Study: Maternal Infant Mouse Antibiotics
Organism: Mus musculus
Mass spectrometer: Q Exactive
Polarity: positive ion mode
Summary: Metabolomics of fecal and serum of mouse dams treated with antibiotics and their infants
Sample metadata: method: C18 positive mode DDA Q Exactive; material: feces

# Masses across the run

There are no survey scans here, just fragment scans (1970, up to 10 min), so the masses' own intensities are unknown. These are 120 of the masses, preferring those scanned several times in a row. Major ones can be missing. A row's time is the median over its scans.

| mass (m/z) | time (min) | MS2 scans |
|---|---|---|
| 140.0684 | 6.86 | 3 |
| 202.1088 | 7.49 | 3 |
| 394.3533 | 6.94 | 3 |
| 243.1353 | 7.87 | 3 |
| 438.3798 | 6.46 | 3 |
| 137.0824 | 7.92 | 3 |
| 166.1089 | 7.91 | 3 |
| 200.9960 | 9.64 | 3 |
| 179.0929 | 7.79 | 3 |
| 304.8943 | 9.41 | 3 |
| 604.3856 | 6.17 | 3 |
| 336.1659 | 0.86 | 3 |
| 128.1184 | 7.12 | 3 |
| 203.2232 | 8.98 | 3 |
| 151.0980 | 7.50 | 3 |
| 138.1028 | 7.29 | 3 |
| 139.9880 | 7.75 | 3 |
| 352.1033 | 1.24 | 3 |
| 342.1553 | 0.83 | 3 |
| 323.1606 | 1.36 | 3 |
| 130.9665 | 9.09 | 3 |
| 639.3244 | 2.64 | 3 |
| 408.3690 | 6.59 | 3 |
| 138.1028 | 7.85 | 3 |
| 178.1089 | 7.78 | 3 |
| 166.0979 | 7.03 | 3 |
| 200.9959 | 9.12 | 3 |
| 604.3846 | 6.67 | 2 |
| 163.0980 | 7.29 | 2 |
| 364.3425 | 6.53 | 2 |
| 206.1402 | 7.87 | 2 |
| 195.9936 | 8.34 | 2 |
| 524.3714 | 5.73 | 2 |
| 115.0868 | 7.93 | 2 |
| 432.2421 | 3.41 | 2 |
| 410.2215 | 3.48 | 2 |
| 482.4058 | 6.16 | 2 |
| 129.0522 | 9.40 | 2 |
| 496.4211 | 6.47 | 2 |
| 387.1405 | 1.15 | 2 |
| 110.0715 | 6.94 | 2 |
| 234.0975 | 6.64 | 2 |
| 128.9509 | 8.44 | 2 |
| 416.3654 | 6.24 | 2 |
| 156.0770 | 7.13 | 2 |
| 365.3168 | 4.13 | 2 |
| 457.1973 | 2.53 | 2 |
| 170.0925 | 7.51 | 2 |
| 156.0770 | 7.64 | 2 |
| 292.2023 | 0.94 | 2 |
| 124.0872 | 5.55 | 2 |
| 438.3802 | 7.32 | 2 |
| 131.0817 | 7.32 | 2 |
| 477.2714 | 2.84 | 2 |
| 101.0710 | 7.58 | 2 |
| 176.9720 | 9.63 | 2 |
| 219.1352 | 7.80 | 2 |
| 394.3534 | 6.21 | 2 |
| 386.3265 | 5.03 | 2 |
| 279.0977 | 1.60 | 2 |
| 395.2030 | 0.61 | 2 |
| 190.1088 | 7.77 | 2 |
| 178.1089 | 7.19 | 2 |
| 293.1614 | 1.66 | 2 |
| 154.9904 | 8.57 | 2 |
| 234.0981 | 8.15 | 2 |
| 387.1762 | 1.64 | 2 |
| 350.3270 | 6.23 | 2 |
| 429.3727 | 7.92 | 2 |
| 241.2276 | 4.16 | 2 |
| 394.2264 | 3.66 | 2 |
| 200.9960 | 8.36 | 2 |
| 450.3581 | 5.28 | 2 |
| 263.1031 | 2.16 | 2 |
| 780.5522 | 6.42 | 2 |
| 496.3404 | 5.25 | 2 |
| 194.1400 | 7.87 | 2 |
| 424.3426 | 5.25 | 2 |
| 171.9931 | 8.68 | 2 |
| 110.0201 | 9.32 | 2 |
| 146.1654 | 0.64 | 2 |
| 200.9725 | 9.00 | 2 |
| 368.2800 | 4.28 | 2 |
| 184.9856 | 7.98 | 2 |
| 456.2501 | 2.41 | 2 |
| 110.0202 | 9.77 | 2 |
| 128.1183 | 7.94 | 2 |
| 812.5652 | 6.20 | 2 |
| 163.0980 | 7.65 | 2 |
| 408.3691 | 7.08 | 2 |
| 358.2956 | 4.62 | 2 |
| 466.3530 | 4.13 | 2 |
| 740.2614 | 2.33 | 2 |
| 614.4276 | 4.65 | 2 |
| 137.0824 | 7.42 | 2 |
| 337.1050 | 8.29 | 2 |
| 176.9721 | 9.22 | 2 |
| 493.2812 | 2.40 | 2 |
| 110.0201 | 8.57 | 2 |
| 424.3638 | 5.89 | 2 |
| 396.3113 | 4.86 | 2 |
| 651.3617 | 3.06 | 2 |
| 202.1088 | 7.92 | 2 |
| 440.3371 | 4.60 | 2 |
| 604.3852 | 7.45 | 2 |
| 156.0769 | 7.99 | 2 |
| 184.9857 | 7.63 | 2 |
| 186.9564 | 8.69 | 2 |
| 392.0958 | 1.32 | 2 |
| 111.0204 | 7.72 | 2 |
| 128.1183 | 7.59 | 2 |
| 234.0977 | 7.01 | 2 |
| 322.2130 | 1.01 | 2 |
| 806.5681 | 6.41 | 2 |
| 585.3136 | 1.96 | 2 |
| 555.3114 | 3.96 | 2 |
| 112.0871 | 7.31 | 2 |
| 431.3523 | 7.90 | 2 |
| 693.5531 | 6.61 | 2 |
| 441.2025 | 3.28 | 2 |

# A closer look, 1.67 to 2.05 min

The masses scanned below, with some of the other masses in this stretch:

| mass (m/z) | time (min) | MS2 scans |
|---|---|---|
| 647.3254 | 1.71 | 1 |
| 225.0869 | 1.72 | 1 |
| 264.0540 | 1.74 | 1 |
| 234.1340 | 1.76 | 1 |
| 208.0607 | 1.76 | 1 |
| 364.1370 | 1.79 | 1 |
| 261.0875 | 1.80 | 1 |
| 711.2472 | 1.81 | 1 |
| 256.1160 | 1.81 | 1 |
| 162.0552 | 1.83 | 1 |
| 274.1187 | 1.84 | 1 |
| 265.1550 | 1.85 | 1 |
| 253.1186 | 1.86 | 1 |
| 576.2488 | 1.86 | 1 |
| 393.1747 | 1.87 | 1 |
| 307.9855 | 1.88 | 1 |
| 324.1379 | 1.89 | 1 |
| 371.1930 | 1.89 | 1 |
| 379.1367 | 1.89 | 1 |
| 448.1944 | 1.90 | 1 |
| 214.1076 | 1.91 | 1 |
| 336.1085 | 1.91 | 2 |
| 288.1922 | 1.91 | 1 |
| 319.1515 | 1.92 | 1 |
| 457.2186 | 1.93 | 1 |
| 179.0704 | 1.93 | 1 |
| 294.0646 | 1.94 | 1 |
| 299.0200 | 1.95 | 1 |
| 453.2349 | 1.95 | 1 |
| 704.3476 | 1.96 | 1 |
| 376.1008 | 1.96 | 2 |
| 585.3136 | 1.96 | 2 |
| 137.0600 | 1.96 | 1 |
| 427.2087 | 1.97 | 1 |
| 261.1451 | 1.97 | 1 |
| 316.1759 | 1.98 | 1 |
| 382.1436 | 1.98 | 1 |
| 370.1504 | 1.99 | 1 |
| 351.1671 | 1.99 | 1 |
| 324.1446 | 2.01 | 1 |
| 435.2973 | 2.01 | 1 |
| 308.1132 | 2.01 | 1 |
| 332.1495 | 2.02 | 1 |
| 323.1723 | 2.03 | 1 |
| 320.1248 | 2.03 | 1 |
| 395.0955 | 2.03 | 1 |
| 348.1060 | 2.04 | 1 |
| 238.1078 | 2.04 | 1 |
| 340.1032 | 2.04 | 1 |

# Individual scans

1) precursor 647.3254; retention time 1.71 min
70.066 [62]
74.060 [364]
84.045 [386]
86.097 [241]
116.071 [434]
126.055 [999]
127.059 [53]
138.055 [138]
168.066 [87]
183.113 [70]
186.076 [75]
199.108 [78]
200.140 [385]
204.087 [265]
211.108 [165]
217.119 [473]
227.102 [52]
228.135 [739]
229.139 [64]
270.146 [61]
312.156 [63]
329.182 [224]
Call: Ion C27H47N6O12+, likely [M+H]+ of C27H46N6O12; structure open. Confidence 1.00. Class: Carboxylic acids and derivatives.
Possible structures for C27H46N6O12 [M+H]+ (probability):
  CC(=O)NC1C(NC(=O)CC(N)C(=O)NC(CC(C)C)C(=O)NC(C(=O)N2CCCC2C(=O)O)C(C)O)OC(CO)C(O)C1O (in silico) 0.09
  CC(=O)NC1C(OC(C)C(NC(=O)C(CC(C)C)NC(=O)C(N)CC(N)=O)C(=O)N2CCCC2C(=O)O)OC(CO)C(O)C1O (in silico) 0.03
  something else 0.88
Peak formulas, by exact mass:
  70.066: C4H8N+
  74.060: C3H8NO+
  84.045: C4H6NO+
  86.097: C5H12N+
  116.071: C5H10NO2+
  126.055: C6H8NO2+
  138.055: C7H8NO2+
  168.066: C8H10NO3+
  183.113: C9H15N2O2+
  186.076: C8H12NO4+
  199.108: C9H15N2O3+
  200.140: C9H18N3O2+
  204.087: C8H14NO5+
  211.108: C10H15N2O3+
  217.119: C9H17N2O4+
  227.102: C10H15N2O4+
  228.135: C10H18N3O3+
  270.146: C12H20N3O4+
  312.156: C14H22N3O5+
  329.182: C14H25N4O5+

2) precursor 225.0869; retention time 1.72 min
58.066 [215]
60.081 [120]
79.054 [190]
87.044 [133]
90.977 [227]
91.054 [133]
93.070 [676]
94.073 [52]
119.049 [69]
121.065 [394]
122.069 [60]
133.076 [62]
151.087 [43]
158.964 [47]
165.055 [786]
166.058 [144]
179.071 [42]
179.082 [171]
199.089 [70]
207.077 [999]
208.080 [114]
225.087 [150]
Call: Ion C10H13N2O4+, likely [M+H]+ of C10H12N2O4; structure open. Confidence 0.72.
Peak formulas, by exact mass:
  58.066: C3H8N+
  79.054: C6H7+
  87.044: C4H7O2+
  91.054: C7H7+
  93.070: C7H9+
  119.049: C8H7O+
  121.065: C8H9O+
  133.076: C8H9N2+ (loss of C2H4O4)
  151.087: C8H11N2O+ (loss of C2H2O3)
  165.055: C9H9O3+ (loss of CH4N2O)
  179.082: C9H11N2O2+ (loss of CH2O2)
  207.077: C10H11N2O3+ (loss of H2O)
  225.087: precursor

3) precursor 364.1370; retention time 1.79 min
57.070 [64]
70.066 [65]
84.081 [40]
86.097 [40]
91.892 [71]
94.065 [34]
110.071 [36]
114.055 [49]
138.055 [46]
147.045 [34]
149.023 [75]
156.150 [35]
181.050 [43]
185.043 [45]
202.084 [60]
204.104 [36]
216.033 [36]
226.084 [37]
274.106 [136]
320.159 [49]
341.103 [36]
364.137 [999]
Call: Losses from the precursor: C6H10O5 to 202.084. By mass alone: 138.055 C7H8NO2+, 114.055 C5H8NO2+, 94.065 C6H8N+, 86.097 C5H12N+, 84.081 C5H10N+, 70.066 C4H8N+, 57.070 C4H9+. No confident formula. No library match.

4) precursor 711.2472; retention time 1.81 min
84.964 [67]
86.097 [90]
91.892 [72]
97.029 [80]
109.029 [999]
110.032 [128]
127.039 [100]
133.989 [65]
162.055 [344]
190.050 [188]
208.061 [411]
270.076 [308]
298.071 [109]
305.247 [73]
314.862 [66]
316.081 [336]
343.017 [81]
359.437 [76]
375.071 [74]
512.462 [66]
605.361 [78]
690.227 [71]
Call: Ion C28H43N2O19+, likely [M+NH4]+ of C28H39NO19; structure open. Confidence 0.78.
Peak formulas, by exact mass:
  86.097: C5H12N+
  97.029: C5H5O2+
  109.029: C6H5O2+
  127.039: C6H7O3+
  162.055: C9H8NO2+
  190.050: C10H8NO3+
  208.061: C10H10NO4+
  270.076: C15H12NO4+
  298.071: C16H12NO5+
  305.247: C20H33O2+
  316.081: C16H14NO6+
  375.071: C18H15O9+

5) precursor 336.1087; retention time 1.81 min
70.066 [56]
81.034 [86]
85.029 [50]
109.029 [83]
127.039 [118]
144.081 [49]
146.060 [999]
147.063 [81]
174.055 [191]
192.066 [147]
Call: The ion is C16H18NO7+. Confidence 1.00.
Possible structures for C16H19NO8 [M+H-H2O]+ (probability):
  2-oxindole-3-acetyl-glucose, O=C(CC1C(=O)Nc2ccccc21)OC1OC(CO)C(O)C(O)C1O 0.08
  O=C(CC1C(=O)Nc2ccccc21)OCC1OC(O)C(O)C(O)C1O (in silico) 0.05
  something else 0.87
Peak formulas, by exact mass:
  70.066: C4H8N+
  81.034: C5H5O+
  85.029: C4H5O2+
  109.029: C6H5O2+
  127.039: C6H7O3+
  144.081: C10H10N+
  146.060: C9H8NO+
  174.055: C10H8NO2+
  192.066: C10H10NO3+

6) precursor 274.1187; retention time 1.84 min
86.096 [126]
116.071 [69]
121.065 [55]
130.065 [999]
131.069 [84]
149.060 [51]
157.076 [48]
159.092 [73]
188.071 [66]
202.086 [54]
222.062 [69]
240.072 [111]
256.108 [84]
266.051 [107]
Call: Ion C14H16N3O3+; neutral C14H15N3O3, RDBE 9; structure open.
Peak formulas, by exact mass:
  116.071: C5H10NO2+
  121.065: C8H9O+
  130.065: C9H8N+
  149.060: C9H9O2+
  157.076: C10H9N2+
  159.092: C10H11N2+
  188.071: C11H10NO2+ (loss of C3H6N2O)
  202.086: C12H12NO2+ (loss of C2H4N2O)
  256.108: C14H14N3O2+ (loss of H2O)

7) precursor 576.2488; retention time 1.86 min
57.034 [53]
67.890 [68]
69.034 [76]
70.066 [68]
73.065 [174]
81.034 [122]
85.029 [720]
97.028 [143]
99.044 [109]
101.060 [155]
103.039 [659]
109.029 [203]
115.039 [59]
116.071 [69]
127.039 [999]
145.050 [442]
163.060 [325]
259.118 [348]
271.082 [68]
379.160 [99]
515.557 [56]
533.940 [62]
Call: Ion C22H42NO16+, likely [M+NH4]+ of C22H38O16; structure open. Confidence 0.97.
Peak formulas, by exact mass:
  57.034: C3H5O+
  69.034: C4H5O+
  73.065: C4H9O+
  81.034: C5H5O+
  85.029: C4H5O2+
  97.028: C5H5O2+
  99.044: C5H7O2+
  101.060: C5H9O2+
  103.039: C4H7O3+
  109.029: C6H5O2+
  115.039: C5H7O3+
  127.039: C6H7O3+
  145.050: C6H9O4+
  163.060: C6H11O5+
  259.118: C12H19O6+
  271.082: C12H15O7+
  379.160: C16H27O10+

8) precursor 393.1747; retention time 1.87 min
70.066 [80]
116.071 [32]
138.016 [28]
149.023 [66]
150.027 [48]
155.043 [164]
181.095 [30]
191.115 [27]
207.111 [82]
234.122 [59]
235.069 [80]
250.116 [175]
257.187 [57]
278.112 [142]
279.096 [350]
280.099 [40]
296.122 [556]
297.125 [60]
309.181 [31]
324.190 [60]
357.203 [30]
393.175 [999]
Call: Ion C16H26N4NaO6+, likely [M+Na]+ of C16H26N4O6; structure open. Confidence 0.96.
Peak formulas, by exact mass:
  70.066: C4H8N+
  116.071: C5H10NO2+
  138.016: C4H5NNaO3+
  149.023: C8H5O3+
  150.027: C4H5N3NaO2+
  155.043: C4H8N2NaO3+
  181.095: C7H14N2NaO2+
  191.115: C9H16N2NaO+
  207.111: C9H16N2NaO2+
  234.122: C10H17N3NaO2+
  235.069: C9H12N2NaO4+
  250.116: C10H17N3NaO3+
  257.187: C13H25N2O3+
  278.112: C11H17N3NaO4+
  279.096: C11H16N2NaO5+
  296.122: C11H19N3NaO5+ (loss of C5H7NO)
  309.181: C16H25N2O4+ (loss of HN2NaO2)
  393.175: precursor

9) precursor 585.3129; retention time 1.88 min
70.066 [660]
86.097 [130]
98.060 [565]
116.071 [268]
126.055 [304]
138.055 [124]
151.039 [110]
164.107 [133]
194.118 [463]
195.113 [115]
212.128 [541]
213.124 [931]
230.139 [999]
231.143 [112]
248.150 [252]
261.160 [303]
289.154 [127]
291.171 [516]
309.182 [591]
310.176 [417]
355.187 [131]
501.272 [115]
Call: Ion C27H45N4O10+, likely [M+H]+ of C27H44N4O10; structure open. Confidence 0.92. Class: Carboxylic acids and derivatives.
Possible structures for C27H44N4O10 [M+H]+ (probability):
  CC(C)CC(NCC(=O)C(O)C(O)C(O)CO)C(=O)N1CCCC1C(=O)N1CCCC1C(=O)N1CCCC1C(=O)O (in silico) 0.12
  CCC(C)C(NCC(=O)C(O)C(O)C(O)CO)C(=O)N1CCCC1C(=O)N1CCCC1C(=O)N1CCCC1C(=O)O (in silico) 0.05
  something else 0.83
Peak formulas, by exact mass:
  70.066: C4H8N+
  86.097: C5H12N+
  98.060: C5H8NO+
  116.071: C5H10NO2+
  126.055: C6H8NO2+
  138.055: C7H8NO2+
  151.039: C8H7O3+
  164.107: C10H14NO+
  194.118: C11H16NO2+
  195.113: C10H15N2O2+
  212.128: C11H18NO3+
  213.124: C10H17N2O3+
  230.139: C11H20NO4+
  248.150: C11H22NO5+
  261.160: C15H21N2O2+
  289.154: C16H21N2O3+
  291.171: C16H23N2O3+
  309.182: C16H25N2O4+
  355.187: C17H27N2O6+
  501.272: C26H37N4O6+

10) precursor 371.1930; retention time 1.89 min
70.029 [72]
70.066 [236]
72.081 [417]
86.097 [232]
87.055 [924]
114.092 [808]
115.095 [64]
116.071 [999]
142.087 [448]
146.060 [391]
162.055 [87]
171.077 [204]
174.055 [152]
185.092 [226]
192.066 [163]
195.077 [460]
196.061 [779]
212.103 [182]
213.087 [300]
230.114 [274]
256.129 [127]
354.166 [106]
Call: Elutes with scan 8, and the two masses fit one molecule, C16H26N4O6, as [M+Na]+ there and [M+H]+ here. The ion is then C16H27N4O6+.
Peak formulas, by exact mass:
  70.029: C3H4NO+
  70.066: C4H8N+
  72.081: C4H10N+
  86.097: C5H12N+
  87.055: C3H7N2O+
  114.092: C6H12NO+
  116.071: C5H10NO2+
  142.087: C7H12NO2+
  146.060: C9H8NO+
  162.055: C9H8NO2+
  171.077: C7H11N2O3+
  174.055: C10H8NO2+
  185.092: C8H13N2O3+
  192.066: C10H10NO3+
  195.077: C9H11N2O3+
  196.061: C9H10NO4+
  212.103: C9H14N3O3+
  213.087: C9H13N2O4+
  230.114: C9H16N3O4+
  256.129: C11H18N3O4+
  354.166: C16H24N3O6+ (loss of NH3)

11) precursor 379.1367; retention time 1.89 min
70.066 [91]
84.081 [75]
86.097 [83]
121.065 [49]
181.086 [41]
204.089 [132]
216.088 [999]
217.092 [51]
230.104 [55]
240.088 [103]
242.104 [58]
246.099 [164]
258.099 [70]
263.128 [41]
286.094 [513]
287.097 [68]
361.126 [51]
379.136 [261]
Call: Ion C15H19N6O6+, likely [M+H]+ of C15H18N6O6; structure open. Confidence 0.89.
Possible structures for C15H18N6O6 [M+H]+ (probability):
  COC(=O)NC(C(=O)O)C(O)Cc1c(C)nc2n(C)c3nc[nH]c3c(=O)n12 (in silico) 0.22
  something else 0.78
Peak formulas, by exact mass:
  70.066: C4H8N+
  84.081: C5H10N+
  86.097: C5H12N+
  121.065: C8H9O+
  181.086: C10H13O3+
  204.089: C9H10N5O+
  216.088: C10H10N5O+
  230.104: C11H12N5O+
  240.088: C12H10N5O+
  246.099: C11H12N5O2+
  258.099: C12H12N5O2+
  286.094: C13H12N5O3+ (loss of C2H7NO3)
  361.126: C15H17N6O5+ (loss of H2O)
  379.136: precursor

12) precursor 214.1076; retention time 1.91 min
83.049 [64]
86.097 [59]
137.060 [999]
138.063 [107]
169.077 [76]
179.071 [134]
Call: Ion C10H16NO4+, likely [M+NH4]+ of C10H12O4; structure open. Confidence 0.92.
Peak formulas, by exact mass:
  83.049: C5H7O+
  137.060: C8H9O2+ (loss of C2H7NO2)
  179.071: C10H11O3+ (loss of H2O + NH3)

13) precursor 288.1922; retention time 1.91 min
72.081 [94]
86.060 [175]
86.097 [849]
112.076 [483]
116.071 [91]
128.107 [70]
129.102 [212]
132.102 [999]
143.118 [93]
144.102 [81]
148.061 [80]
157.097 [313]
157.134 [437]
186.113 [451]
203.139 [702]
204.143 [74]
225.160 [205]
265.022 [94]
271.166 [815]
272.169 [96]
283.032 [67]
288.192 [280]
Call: Ion C13H26N3O4+, likely [M+H]+ of C13H25N3O4; structure open. Confidence 0.95.
Peak formulas, by exact mass:
  72.081: C4H10N+
  86.060: C4H8NO+
  86.097: C5H12N+
  112.076: C6H10NO+
  116.071: C5H10NO2+
  128.107: C7H14NO+
  129.102: C6H13N2O+
  132.102: C6H14NO2+
  143.118: C7H15N2O+
  144.102: C7H14NO2+
  148.061: C5H10NO4+
  157.097: C7H13N2O2+
  157.134: C8H17N2O+
  186.113: C9H16NO3+
  203.139: C9H19N2O3+ (loss of C4H7NO)
  225.160: C12H21N2O2+ (loss of CH5NO2)
  271.166: C13H23N2O4+ (loss of NH3)
  288.192: precursor

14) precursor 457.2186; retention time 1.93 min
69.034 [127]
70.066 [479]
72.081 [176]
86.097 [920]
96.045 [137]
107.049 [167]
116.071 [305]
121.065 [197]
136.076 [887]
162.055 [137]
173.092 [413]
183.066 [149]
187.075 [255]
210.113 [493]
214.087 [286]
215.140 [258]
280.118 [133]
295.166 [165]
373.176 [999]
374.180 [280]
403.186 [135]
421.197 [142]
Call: Best ion formula, uncertain: C21H33N2O9+. Confidence 0.55.
Peak formulas, by exact mass:
  69.034: C4H5O+
  70.066: C4H8N+
  72.081: C4H10N+
  86.097: C5H12N+
  96.045: C5H6NO+
  107.049: C7H7O+
  116.071: C5H10NO2+
  121.065: C8H9O+
  136.076: C8H10NO+
  162.055: C9H8NO2+
  173.092: C7H13N2O3+
  183.066: C9H11O4+
  187.075: C12H11O2+
  210.113: C11H16NO3+
  214.087: C13H12NO2+
  215.140: C10H19N2O3+
  280.118: C14H18NO5+
  295.166: C15H23N2O4+
  373.176: C20H25N2O5+
  403.186: C21H27N2O6+ (loss of 3 H2O)
  421.197: C21H29N2O7+ (loss of 2 H2O)

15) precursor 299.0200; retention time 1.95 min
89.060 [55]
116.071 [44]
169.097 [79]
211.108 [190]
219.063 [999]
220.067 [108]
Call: Losses from the precursor: SO3 to 219.063. By mass alone: 89.060 C4H9O2+. No confident formula. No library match.

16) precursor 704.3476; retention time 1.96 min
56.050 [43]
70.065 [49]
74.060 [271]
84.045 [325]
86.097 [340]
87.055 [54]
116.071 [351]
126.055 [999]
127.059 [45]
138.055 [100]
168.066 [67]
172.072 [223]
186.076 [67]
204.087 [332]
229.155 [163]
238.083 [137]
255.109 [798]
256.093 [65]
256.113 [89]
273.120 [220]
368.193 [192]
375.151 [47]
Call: Ion C29H50N7O13+, likely [M+H]+ of C29H49N7O13; structure open. Confidence 0.93. Class: Polypeptides.
Peak formulas, by exact mass:
  56.050: C3H6N+
  70.065: C4H8N+
  74.060: C3H8NO+
  84.045: C4H6NO+
  86.097: C5H12N+
  87.055: C3H7N2O+
  116.071: C5H10NO2+
  126.055: C6H8NO2+
  138.055: C7H8NO2+
  168.066: C8H10NO3+
  172.072: C6H10N3O3+
  186.076: C8H12NO4+
  204.087: C8H14NO5+
  229.155: C11H21N2O3+
  238.083: C10H12N3O4+
  255.109: C10H15N4O4+
  256.093: C10H14N3O5+
  273.120: C10H17N4O5+
  368.193: C16H26N5O5+

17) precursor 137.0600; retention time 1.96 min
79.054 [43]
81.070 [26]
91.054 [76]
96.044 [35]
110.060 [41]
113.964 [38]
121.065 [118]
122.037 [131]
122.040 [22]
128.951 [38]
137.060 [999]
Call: Ion C8H9O2+, likely [M+H]+ of C8H8O2; structure open.

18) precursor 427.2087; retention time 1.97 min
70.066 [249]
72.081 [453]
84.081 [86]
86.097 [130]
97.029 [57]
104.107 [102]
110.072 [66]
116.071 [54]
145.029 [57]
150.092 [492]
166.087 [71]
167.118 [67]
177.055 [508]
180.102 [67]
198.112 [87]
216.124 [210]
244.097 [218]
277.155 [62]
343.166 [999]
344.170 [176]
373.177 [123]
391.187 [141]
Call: Ion C20H31N2O8+, likely [M+H]+ of C20H30N2O8; structure open. Confidence 0.91.
Possible structures for C20H30N2O8 [M+H]+ (probability):
  COc1cc(C=CC(=O)NCCCCNCC(=O)C(O)C(O)C(O)CO)ccc1O (in silico) 0.21
  something else 0.79
Peak formulas, by exact mass:
  70.066: C4H8N+
  72.081: C4H10N+
  84.081: C5H10N+
  86.097: C5H12N+
  97.029: C5H5O2+
  104.107: C5H14NO+
  116.071: C5H10NO2+
  145.029: C9H5O2+
  150.092: C9H12NO+
  166.087: C9H12NO2+
  167.118: C9H15N2O+
  177.055: C10H9O3+
  180.102: C10H14NO2+
  198.112: C10H16NO3+
  216.124: C10H18NO4+
  277.155: C15H21N2O3+
  343.166: C19H23N2O4+
  373.177: C20H25N2O5+ (loss of 3 H2O)
  391.187: C20H27N2O6+ (loss of 2 H2O)

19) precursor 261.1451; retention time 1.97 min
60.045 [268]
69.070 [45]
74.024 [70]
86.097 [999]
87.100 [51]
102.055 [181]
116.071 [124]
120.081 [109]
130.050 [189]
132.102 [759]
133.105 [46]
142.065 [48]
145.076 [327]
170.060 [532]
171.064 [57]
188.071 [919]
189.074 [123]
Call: Ion C11H21N2O5+, likely [M+H]+ of C11H20N2O5; structure open. Confidence 0.92.
Possible structures for C11H20N2O5 [M+H]+ (probability):
  2-[[(4S)-4-amino-4-carboxybutanoyl]amino]hexanoic acid, CCCCC(NC(=O)CCC(N)C(=O)O)C(=O)O 0.05
  gamma-Glu-Ile, CCC(C)C(NC(=O)CCC(N)C(=O)O)C(=O)O 0.04
  gamma-Glutamylleucine, CC(C)CC(NC(=O)CCC(N)C(=O)O)C(=O)O 0.04
  something else 0.87
Peak formulas, by exact mass:
  60.045: C2H6NO+
  69.070: C5H9+
  74.024: C2H4NO2+
  86.097: C5H12N+
  102.055: C4H8NO2+
  116.071: C5H10NO2+
  120.081: C8H10N+
  130.050: C5H8NO3+
  132.102: C6H14NO2+
  142.065: C10H8N+
  145.076: C9H9N2+

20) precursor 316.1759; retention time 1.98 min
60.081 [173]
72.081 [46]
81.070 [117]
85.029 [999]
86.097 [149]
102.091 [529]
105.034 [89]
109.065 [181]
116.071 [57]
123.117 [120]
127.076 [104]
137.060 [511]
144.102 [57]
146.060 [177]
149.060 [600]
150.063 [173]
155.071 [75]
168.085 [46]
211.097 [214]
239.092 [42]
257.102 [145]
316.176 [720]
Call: Fragments are those of a acylcarnitine. Mass fits CAR 8:2;O2, C15H25NO6, as [M+H]+. The places of the oxygens and of any double bond are not determined.
Peak formulas, by exact mass:
  60.081: C3H10N+
  72.081: C4H10N+
  81.070: C6H9+
  85.029: C4H5O2+
  86.097: C5H12N+
  102.091: C5H12NO+
  105.034: C7H5O+
  109.065: C7H9O+
  116.071: C5H10NO2+
  123.117: C9H15+
  127.076: C7H11O2+
  137.060: C8H9O2+
  144.102: C7H14NO2+
  146.060: C9H8NO+
  149.060: C9H9O2+
  155.071: C8H11O3+
  211.097: C11H15O4+
  239.092: C12H15O5+
  257.102: C12H17O6+ (loss of C3H9N)
  316.176: precursor

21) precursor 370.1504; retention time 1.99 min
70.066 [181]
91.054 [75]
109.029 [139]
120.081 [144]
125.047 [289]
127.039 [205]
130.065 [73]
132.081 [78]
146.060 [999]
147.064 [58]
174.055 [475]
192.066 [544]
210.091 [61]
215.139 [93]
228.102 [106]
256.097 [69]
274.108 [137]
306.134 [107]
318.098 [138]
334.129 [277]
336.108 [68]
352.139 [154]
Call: Ion C17H24NO8+, likely [M+H]+ of C17H23NO8; structure open. Confidence 0.92.
Possible structures for C17H23NO8 [M+H]+ (probability):
  O=C(CC1OC(CO)C(O)C(O)C1O)NC(Cc1ccccc1)C(=O)O 0.06
  O=C(O)CCc1ccc(NC(=O)CC2OC(CO)C(O)C(O)C2O)cc1 0.05
  NC(Cc1ccc(C(=O)CC2OC(CO)C(O)C(O)C2O)cc1)C(=O)O 0.04
  something else 0.85
Peak formulas, by exact mass:
  70.066: C4H8N+
  91.054: C7H7+
  109.029: C6H5O2+
  120.081: C8H10N+
  125.047: C6H7NO2+•
  127.039: C6H7O3+
  130.065: C9H8N+
  132.081: C9H10N+
  146.060: C9H8NO+
  174.055: C10H8NO2+
  192.066: C10H10NO3+
  210.091: C14H12NO+
  228.102: C14H14NO2+
  256.097: C15H14NO3+
  274.108: C15H16NO4+
  306.134: C16H20NO5+ (loss of CH2O2 + H2O)
  318.098: C16H16NO6+
  334.129: C17H20NO6+ (loss of 2 H2O)
  336.108: C16H18NO7+
  352.139: C17H22NO7+ (loss of H2O)

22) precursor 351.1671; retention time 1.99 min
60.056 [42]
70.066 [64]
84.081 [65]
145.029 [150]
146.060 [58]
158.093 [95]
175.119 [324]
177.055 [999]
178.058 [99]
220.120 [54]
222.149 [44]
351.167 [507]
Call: Ion C16H23N4O5+, likely [M+H]+ of C16H22N4O5; structure open. Confidence 0.94. Class: Carboxylic acids and derivatives.
Possible structures for C16H22N4O5 [M+H]+ (probability):
  COc1cc(C=CC(=O)NC(CCCNC(=N)N)C(=O)O)ccc1O (in silico) 0.20
  COc1ccc(C=CC(=O)NC(CCCN=C(N)N)C(=O)O)cc1O 0.06
  something else 0.74
Peak formulas, by exact mass:
  70.066: C4H8N+
  84.081: C5H10N+
  145.029: C9H5O2+
  146.060: C9H8NO+
  158.093: C6H12N3O2+
  175.119: C6H15N4O2+
  177.055: C10H9O3+
  222.149: C13H20NO2+
  351.167: precursor

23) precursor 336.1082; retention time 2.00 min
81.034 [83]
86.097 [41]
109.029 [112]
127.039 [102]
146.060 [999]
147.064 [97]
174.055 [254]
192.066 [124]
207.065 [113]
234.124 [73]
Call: The ion is C16H18NO7+. Confidence 1.00.
Possible structures for C16H19NO8 [M+H-H2O]+ (probability):
  2-oxindole-3-acetyl-glucose, O=C(CC1C(=O)Nc2ccccc21)OC1OC(CO)C(O)C(O)C1O 0.08
  O=C(CC1C(=O)Nc2ccccc21)OCC1OC(O)C(O)C(O)C1O (in silico) 0.05
  something else 0.87
Peak formulas, by exact mass:
  81.034: C5H5O+
  86.097: C5H12N+
  109.029: C6H5O2+
  127.039: C6H7O3+
  146.060: C9H8NO+
  174.055: C10H8NO2+
  192.066: C10H10NO3+
  207.065: C11H11O4+

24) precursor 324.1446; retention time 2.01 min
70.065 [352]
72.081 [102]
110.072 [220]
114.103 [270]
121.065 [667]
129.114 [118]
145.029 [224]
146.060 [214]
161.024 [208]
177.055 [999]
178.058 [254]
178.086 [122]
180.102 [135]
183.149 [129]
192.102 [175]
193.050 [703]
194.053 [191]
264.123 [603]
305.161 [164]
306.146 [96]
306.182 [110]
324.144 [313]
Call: Best ion formula, uncertain: C16H22NO6+. Confidence 0.76.
Peak formulas, by exact mass:
  70.065: C4H8N+
  72.081: C4H10N+
  121.065: C8H9O+
  145.029: C9H5O2+
  146.060: C9H8NO+
  161.024: C9H5O3+
  177.055: C10H9O3+
  178.086: C10H12NO2+
  180.102: C10H14NO2+
  192.102: C11H14NO2+
  193.050: C10H9O4+
  264.123: C14H18NO4+ (loss of C2H4O2)
  324.144: precursor

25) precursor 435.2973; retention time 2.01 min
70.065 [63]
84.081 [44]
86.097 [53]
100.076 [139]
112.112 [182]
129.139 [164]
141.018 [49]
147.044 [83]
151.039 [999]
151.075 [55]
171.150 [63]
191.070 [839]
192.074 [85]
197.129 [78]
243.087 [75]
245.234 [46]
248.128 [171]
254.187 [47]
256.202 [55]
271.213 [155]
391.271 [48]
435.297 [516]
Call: Formula only (level 4): C23H38N4O4, [M+H]+.
Peak formulas, by exact mass:
  70.065: C4H8N+
  84.081: C5H10N+
  86.097: C5H12N+
  100.076: C5H10NO+
  112.112: C7H14N+
  129.139: C7H17N2+
  141.018: C6H5O4+
  147.044: C9H7O2+
  151.039: C8H7O3+
  151.075: C9H11O2+
  171.150: C9H19N2O+
  191.070: C11H11O3+
  197.129: C10H17N2O2+
  245.234: C12H29N4O+
  248.128: C14H18NO3+
  254.187: C13H24N3O2+
  256.202: C13H26N3O2+
  271.213: C13H27N4O2+
  391.271: C21H35N4O3+ (loss of C2H4O)
  435.297: precursor

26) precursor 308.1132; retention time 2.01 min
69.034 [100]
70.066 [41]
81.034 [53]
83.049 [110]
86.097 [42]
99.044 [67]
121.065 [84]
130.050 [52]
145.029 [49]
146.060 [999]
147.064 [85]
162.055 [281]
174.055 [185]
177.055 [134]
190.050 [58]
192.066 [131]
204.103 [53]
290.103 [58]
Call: Ion C15H18NO6+, likely [M+H]+ of C15H17NO6; structure open. Confidence 0.81.
Peak formulas, by exact mass:
  69.034: C4H5O+
  70.066: C4H8N+
  81.034: C5H5O+
  83.049: C5H7O+
  86.097: C5H12N+
  99.044: C5H7O2+
  121.065: C8H9O+
  130.050: C5H8NO3+
  145.029: C9H5O2+
  146.060: C9H8NO+
  162.055: C9H8NO2+
  174.055: C10H8NO2+
  177.055: C10H9O3+
  190.050: C10H8NO3+
  192.066: C10H10NO3+
  204.103: C12H14NO2+
  290.103: C15H16NO5+ (loss of H2O)

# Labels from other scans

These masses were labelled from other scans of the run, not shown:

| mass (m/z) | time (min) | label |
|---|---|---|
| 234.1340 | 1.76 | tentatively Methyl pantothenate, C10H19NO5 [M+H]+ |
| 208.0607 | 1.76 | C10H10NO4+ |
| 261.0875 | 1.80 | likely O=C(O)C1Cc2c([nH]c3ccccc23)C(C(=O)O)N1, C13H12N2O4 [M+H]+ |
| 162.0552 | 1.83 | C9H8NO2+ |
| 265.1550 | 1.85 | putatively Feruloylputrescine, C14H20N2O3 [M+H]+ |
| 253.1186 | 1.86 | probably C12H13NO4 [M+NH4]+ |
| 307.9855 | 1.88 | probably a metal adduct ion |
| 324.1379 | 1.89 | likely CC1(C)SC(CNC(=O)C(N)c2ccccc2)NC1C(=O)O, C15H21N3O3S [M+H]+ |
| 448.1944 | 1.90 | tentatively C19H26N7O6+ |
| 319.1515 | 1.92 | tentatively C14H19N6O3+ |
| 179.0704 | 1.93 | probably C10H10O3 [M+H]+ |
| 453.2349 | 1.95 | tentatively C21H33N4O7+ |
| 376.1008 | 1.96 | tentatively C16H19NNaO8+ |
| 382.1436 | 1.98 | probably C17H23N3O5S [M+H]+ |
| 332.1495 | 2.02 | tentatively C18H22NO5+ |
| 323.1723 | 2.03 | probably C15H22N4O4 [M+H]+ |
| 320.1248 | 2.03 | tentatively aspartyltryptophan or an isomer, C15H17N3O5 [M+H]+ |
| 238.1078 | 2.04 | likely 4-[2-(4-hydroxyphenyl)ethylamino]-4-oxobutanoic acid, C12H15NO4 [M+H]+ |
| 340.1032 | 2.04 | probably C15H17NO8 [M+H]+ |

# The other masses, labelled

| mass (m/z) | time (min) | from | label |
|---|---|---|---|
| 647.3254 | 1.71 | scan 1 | probably C27H46N6O12 [M+H]+ |
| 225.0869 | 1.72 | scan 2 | probably C10H12N2O4 [M+H]+ |
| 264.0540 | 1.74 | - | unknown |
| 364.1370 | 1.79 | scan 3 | unknown |
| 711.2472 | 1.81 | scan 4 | probably C28H39NO19 [M+NH4]+ |
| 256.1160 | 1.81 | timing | probably [M+Na]+ of the molecule that gives 234.1340 (tentatively Methyl pantothenate) |
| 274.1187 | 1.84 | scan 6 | C14H16N3O3+ |
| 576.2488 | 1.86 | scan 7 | probably C22H38O16 [M+NH4]+ |
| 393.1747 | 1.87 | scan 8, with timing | probably [M+Na]+ of the molecule that gives 371.1930 (C16H26N4O6) |
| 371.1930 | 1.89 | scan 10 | probably C16H26N4O6 [M+H]+ |
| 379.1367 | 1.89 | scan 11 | probably C15H18N6O6 [M+H]+ |
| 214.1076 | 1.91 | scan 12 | probably C10H12O4 [M+NH4]+ |
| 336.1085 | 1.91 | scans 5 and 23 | C16H18NO7+ |
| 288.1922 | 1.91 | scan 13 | probably C13H25N3O4 [M+H]+ |
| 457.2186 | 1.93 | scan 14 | tentatively C21H33N2O9+ |
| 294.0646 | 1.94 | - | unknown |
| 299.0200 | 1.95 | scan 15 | unknown |
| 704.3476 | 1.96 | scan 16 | probably C29H49N7O13 [M+H]+ |
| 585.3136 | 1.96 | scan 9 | probably C27H44N4O10 [M+H]+ |
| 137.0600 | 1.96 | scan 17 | probably C8H8O2 [M+H]+ |
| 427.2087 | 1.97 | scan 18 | probably C20H30N2O8 [M+H]+ |
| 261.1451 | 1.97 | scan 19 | probably C11H20N2O5 [M+H]+ |
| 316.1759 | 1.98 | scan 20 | CAR 8:2;O2, C15H25NO6 [M+H]+ |
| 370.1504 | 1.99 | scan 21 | probably C17H23NO8 [M+H]+ |
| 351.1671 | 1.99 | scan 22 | probably C16H22N4O5 [M+H]+ |
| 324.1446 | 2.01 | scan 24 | tentatively C16H22NO6+ |
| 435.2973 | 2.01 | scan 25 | probably C23H38N4O4 [M+H]+ |
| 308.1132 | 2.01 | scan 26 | probably C15H17NO6 [M+H]+ |
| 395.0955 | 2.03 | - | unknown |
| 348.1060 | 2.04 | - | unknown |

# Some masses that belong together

- At 1.76 min, 2 masses probably come from one molecule, tentatively Methyl pantothenate (C10H19NO5): 234.1340 [M+H]+ and 256.1160 [M+Na]+.
- At 1.89 min, 2 masses probably come from one molecule, C16H26N4O6: 371.1930 [M+H]+ and 393.1747 [M+Na]+.